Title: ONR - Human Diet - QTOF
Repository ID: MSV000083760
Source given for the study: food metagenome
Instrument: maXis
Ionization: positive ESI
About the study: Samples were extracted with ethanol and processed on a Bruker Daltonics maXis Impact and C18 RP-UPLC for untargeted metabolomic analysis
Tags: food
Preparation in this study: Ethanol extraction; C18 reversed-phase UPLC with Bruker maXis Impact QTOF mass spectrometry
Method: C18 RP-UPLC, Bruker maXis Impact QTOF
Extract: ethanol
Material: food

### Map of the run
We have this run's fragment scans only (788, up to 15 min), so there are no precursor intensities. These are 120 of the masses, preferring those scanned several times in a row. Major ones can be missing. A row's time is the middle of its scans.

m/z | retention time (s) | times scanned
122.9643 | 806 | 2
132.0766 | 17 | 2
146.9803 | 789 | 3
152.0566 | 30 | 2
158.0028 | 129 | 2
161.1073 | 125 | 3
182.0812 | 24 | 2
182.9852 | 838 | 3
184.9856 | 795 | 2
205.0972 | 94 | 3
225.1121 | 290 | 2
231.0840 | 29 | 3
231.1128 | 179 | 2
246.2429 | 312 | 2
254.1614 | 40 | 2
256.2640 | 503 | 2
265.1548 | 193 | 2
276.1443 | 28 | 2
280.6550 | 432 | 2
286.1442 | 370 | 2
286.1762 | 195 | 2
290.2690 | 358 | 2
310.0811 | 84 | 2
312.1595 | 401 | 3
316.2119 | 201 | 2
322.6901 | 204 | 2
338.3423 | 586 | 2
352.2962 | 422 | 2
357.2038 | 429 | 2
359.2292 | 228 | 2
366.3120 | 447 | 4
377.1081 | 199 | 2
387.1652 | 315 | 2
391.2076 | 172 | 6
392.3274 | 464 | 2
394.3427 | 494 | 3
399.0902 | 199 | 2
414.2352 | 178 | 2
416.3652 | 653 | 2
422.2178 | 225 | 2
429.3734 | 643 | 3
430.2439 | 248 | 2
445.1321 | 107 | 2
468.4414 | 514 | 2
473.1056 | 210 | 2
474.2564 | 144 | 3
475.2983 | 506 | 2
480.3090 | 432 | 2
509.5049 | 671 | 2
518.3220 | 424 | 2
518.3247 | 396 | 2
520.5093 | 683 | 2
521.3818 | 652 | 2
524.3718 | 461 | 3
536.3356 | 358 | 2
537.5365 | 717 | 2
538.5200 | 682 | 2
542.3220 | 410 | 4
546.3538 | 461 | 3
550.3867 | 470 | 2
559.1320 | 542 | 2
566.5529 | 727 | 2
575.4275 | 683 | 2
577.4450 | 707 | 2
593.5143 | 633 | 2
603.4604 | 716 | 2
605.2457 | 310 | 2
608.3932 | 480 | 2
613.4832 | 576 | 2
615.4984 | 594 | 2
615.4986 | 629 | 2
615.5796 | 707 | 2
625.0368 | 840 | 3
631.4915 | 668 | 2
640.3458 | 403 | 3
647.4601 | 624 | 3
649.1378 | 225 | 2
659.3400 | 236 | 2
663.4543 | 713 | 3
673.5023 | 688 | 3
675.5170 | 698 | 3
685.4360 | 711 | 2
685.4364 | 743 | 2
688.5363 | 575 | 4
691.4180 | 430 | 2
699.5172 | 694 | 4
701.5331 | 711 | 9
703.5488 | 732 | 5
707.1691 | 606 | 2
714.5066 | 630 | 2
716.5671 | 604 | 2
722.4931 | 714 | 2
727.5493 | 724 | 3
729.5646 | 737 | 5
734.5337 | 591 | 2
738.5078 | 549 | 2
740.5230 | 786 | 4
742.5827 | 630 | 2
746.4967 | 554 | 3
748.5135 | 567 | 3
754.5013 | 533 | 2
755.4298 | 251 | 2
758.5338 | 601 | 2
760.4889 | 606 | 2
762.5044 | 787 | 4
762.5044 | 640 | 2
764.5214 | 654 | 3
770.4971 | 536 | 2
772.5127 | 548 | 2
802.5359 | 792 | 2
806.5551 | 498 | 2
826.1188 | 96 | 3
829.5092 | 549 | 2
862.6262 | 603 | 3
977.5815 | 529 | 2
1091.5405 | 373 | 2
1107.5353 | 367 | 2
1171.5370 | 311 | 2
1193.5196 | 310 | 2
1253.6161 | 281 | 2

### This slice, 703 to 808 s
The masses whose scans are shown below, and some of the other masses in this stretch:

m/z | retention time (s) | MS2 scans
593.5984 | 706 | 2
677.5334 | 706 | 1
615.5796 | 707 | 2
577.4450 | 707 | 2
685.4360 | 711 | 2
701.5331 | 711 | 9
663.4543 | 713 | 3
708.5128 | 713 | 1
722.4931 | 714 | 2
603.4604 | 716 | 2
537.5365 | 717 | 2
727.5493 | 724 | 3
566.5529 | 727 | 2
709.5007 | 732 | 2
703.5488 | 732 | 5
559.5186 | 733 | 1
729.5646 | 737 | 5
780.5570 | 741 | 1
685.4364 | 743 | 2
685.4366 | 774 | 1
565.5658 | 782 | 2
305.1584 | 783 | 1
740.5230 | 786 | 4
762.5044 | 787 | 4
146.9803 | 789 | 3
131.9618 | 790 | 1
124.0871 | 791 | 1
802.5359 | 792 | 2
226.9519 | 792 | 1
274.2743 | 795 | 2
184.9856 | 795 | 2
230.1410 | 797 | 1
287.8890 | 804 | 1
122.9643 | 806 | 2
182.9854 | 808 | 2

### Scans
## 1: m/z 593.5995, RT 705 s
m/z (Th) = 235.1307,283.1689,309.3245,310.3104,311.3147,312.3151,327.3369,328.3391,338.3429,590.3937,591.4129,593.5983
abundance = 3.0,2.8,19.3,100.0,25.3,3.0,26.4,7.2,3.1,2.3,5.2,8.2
Likely CCCCCCCCCCCCCCCCCC(=O)NCCNC(=O)CCCCCCCCCCCCCCCCC or a close isomer (C38H76N2O2, [M+H]+).
Peak assignments: 310.3104: C20H40NO+; 327.3369: C20H43N2O+; 593.5983: precursor

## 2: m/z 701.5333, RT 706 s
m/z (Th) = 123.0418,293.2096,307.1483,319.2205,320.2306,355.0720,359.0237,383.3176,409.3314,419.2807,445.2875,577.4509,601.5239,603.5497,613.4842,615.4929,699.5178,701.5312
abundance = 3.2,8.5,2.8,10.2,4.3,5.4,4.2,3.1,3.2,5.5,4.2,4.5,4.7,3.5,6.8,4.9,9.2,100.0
Ion formula C41H74NaO7+; adduct and structure open. This scan alone may not settle the call.

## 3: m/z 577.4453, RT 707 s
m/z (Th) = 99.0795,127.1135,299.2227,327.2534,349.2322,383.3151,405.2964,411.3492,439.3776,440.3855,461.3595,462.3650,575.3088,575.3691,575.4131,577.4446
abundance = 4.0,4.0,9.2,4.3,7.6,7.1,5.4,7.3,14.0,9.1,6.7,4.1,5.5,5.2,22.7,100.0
Ion formula C33H62NaO6+; adduct and structure open.
Peak assignments: 99.0795: C6H11O+; 299.2227: C17H31O4+; 327.2534: C19H35O4+; 383.3151: C23H43O4+; 405.2964: C23H42NaO4+; 461.3595: C27H50NaO4+; 577.4446: precursor

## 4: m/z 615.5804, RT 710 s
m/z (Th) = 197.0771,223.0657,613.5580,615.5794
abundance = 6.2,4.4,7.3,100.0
Elutes with scan 1, and together they fit one molecule, C38H76N2O2, as [M+H]+ there and [M+Na]+ here. The ion is then C38H76N2NaO2+.

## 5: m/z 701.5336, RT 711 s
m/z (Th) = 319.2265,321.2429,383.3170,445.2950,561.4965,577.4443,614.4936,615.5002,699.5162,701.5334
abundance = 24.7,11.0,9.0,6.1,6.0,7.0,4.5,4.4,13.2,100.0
Best ion formula, uncertain: C41H74NaO7+.
Peak assignments: 319.2265: C20H31O3+; 321.2429: C20H33O3+; 383.3170: C23H43O4+; 577.4443: C33H62NaO6+; 615.5002: C39H67O5+; 701.5334: precursor

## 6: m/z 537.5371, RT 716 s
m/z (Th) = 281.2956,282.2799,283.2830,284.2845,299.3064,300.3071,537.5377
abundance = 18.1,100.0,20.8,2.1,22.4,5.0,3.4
[M+H]+ of C34H68N2O2; a weak lead is N-[2-(hexadecanoylamino)ethyl]hexadecanamide, CCCCCCCCCCCCCCCC(=O)NCCNC(=O)CCCCCCCCCCCCCCC or something close to it. Likely class: Fatty Acyls.
Peak assignments: 281.2956: C18H37N2+; 282.2799: C18H36NO+; 299.3064: C18H39N2O+; 537.5377: precursor

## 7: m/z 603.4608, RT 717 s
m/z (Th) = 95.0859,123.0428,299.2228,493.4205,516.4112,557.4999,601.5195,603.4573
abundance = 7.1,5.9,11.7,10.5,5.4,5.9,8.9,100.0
Ion formula C35H64NaO6+; adduct and structure open. This scan alone may not settle the call.

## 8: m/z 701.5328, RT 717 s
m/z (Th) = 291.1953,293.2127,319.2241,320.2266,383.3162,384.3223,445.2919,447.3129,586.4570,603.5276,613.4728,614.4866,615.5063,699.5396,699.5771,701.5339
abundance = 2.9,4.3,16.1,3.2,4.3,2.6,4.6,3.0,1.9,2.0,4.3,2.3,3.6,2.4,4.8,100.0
Best ion formula, uncertain: C41H74NaO7+.
Peak assignments: 291.1953: C18H27O3+; 319.2241: C18H32NaO3+; 383.3162: C23H43O4+; 445.2919: C25H42NaO5+; 586.4570: C35H63NaO5+•; 614.4866: C37H67NaO5+•; 701.5339: precursor

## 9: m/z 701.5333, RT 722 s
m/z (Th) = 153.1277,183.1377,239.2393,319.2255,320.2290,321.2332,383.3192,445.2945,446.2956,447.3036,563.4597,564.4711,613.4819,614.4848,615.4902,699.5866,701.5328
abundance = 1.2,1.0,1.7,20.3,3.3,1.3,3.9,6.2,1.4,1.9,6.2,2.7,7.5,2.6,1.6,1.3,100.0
Best ion formula, uncertain: C41H74NaO7+.
Peak assignments: 153.1277: C10H17O+; 183.1377: C11H19O2+; 319.2255: C18H32NaO3+; 701.5328: precursor

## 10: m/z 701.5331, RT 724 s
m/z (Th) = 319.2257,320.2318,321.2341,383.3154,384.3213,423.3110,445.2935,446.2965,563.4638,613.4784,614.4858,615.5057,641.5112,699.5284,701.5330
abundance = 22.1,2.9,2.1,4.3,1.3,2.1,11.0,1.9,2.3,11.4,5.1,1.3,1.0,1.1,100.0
Best ion formula, uncertain: C41H74NaO7+.
Peak assignments: 319.2257: C20H31O3+; 383.3154: C23H43O4+; 423.3110: C25H43O5+; 445.2935: C25H42NaO5+; 563.4638: C33H64NaO5+; 613.4784: C37H66NaO5+ loss of C4H8O2; 641.5112: C39H70NaO5+ loss of C2H4O2

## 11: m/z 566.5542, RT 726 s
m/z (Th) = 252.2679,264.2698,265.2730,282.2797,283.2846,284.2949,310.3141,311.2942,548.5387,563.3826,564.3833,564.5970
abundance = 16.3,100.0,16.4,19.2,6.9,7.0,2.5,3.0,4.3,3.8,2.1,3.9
A weak lead: Cer 36:1;O2, C36H71NO3, [M+H]+.

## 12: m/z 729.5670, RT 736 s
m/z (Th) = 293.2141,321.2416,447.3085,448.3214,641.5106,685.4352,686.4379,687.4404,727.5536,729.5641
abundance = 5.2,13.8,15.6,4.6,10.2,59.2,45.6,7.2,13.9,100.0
Best ion formula, uncertain: C43H78NaO7+. This scan alone may not settle the call.

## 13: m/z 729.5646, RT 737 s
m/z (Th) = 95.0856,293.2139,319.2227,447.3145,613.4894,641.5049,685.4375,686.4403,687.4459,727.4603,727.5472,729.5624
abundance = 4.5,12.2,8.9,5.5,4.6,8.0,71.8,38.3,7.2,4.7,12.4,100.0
Best ion formula, uncertain: C43H78NaO7+. This scan alone may not settle the call.

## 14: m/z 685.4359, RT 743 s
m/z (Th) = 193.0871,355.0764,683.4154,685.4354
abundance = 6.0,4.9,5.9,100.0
Reads as siloxane background ion. This scan alone may not settle the call.

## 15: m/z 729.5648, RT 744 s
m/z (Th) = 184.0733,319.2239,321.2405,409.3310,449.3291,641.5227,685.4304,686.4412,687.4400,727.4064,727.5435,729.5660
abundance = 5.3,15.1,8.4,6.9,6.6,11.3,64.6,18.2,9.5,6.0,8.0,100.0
Best ion formula, uncertain: C43H78NaO7+. This scan alone may not settle the call.

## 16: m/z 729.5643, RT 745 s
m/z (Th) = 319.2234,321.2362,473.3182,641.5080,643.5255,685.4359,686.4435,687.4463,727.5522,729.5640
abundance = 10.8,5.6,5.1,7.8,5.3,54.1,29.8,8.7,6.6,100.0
Best ion formula, uncertain: C43H78NaO7+. This scan alone may not settle the call.

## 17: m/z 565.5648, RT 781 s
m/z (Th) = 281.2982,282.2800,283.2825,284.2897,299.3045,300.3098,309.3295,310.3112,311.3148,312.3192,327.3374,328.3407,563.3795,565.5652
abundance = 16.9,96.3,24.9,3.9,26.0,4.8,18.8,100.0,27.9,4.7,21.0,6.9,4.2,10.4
Best ion formula, uncertain: C36H73N2O2+. The call may need more than this one scan.
Peak assignments: 282.2800: C18H36NO+; 310.3112: C20H40NO+; 327.3374: C20H43N2O+; 565.5652: precursor
Structure candidates for C36H72N2O2 [M+H]+, most likely first: N-[2-(hexadecanoylamino)ethyl]octadecanamide, CCCCCCCCCCCCCCCCCC(=O)NCCNC(=O)CCCCCCCCCCCCCCC 0.10; CCCCCCCCCCCCCCCC(=O)NCCN(CC)C(=O)CCCCCCCCCCCCCCC (in silico) 0.04; none of these 0.86

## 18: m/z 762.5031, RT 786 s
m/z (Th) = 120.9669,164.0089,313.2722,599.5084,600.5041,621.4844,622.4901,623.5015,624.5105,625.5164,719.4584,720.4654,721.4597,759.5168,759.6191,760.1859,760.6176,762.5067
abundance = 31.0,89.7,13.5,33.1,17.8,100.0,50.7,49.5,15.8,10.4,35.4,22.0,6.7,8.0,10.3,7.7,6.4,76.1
Best ion formula, uncertain: C41H74NNaO8P+. This scan alone may not settle the call.

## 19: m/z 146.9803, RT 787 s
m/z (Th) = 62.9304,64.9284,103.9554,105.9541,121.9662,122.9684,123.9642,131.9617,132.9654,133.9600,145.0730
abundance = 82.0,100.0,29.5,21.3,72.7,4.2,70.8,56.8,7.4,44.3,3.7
Reads as inorganic or metal-containing ion.

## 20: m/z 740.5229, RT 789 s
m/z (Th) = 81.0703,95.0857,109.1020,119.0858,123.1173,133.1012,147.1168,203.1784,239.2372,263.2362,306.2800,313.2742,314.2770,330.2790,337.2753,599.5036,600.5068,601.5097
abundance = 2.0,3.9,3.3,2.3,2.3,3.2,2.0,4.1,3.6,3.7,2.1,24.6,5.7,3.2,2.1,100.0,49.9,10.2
Level 3: PE 36:4 | C41H74NO8P | [M+H]+. Only the total of carbons and double bonds is known.
Peak assignments: 313.2742: C19H37O3+; 599.5036: C39H67O4+

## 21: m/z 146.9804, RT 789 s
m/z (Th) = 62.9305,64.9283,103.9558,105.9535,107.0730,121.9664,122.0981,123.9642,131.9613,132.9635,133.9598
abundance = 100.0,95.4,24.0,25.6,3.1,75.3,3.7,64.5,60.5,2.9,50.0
Reads as inorganic or metal-containing ion.

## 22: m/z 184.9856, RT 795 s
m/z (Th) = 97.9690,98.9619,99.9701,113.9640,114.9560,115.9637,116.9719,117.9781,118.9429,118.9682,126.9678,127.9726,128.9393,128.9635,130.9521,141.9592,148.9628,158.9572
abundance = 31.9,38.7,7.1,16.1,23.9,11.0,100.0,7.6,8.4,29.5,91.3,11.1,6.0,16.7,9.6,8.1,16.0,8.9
Reads as inorganic or metal-containing ion.

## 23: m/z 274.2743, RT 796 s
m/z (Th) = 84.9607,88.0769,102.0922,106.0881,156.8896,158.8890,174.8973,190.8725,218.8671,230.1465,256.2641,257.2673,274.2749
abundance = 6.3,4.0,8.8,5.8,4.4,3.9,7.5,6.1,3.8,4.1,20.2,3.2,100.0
Ion formula C16H36NO2+; adduct and structure open.

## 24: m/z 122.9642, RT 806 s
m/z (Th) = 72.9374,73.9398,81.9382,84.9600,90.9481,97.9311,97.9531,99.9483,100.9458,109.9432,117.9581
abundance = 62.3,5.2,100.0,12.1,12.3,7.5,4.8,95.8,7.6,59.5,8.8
Reads as inorganic or metal-containing ion.

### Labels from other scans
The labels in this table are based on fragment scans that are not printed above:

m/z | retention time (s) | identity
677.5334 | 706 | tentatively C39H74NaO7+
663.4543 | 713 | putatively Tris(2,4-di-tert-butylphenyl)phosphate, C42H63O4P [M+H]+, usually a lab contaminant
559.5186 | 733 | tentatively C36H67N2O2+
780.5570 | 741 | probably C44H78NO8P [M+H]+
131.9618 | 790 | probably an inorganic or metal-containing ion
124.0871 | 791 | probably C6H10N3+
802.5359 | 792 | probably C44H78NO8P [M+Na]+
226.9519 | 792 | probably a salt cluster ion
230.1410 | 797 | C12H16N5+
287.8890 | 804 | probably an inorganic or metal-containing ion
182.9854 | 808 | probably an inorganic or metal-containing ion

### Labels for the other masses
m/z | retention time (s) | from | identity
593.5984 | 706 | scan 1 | likely CCCCCCCCCCCCCCCCCC(=O)NCCNC(=O)CCCCCCCCCCCCCCCCC or an isomer, C38H76N2O2 [M+H]+, usually a lab contaminant
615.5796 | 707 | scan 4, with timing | probably [M+Na]+ of the molecule that gives 593.5984 (C38H76N2O2), usually a lab contaminant
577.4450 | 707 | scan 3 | C33H62NaO6+
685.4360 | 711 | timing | probably [M+Na]+ of the molecule that gives 663.4543 (putatively Tris(2,4-di-tert-butylphenyl)phosphate), usually a lab contaminant
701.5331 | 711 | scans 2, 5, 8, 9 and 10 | probably C41H74NaO7+
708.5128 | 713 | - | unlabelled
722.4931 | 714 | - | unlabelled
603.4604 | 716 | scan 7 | probably C35H64NaO6+
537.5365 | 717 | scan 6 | tentatively N-[2-(hexadecanoylamino)ethyl]hexadecanamide or an isomer, C34H68N2O2 [M+H]+, usually a lab contaminant
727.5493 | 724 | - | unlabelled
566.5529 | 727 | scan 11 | tentatively Cer 36:1;O2, C36H71NO3 [M+H]+
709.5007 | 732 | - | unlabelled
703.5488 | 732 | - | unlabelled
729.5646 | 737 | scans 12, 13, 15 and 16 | tentatively C43H78NaO7+
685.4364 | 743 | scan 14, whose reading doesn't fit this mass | unlabelled
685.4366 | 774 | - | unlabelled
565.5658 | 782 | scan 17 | tentatively C36H73N2O2+
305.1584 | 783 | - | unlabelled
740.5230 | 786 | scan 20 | PE 36:4, C41H74NO8P [M+H]+
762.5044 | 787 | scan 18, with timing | probably [M+Na]+ of the molecule that gives 740.5230 (PE 36:4)
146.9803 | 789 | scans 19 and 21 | probably an inorganic or metal-containing ion
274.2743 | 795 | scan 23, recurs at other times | probably C16H36NO2+ (perhaps background, or a peak's tail)
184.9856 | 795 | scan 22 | probably an inorganic or metal-containing ion
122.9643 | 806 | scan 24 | probably an inorganic or metal-containing ion

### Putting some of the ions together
- At 706 s, 2 masses probably come from one molecule, likely CCCCCCCCCCCCCCCCCC(=O)NCCNC(=O)CCCCCCCCCCCCCCCCC or an isomer (C38H76N2O2), usually a lab contaminant: 593.5984 [M+H]+ and 615.5796 [M+Na]+.
- At 713 s, 2 masses probably come from one molecule, putatively Tris(2,4-di-tert-butylphenyl)phosphate (C42H63O4P), usually a lab contaminant: 663.4543 [M+H]+ and 685.4360 [M+Na]+.
- At 786 s, 2 masses probably come from one molecule, PE 36:4 (C41H74NO8P): 740.5230 [M+H]+ and 762.5044 [M+Na]+.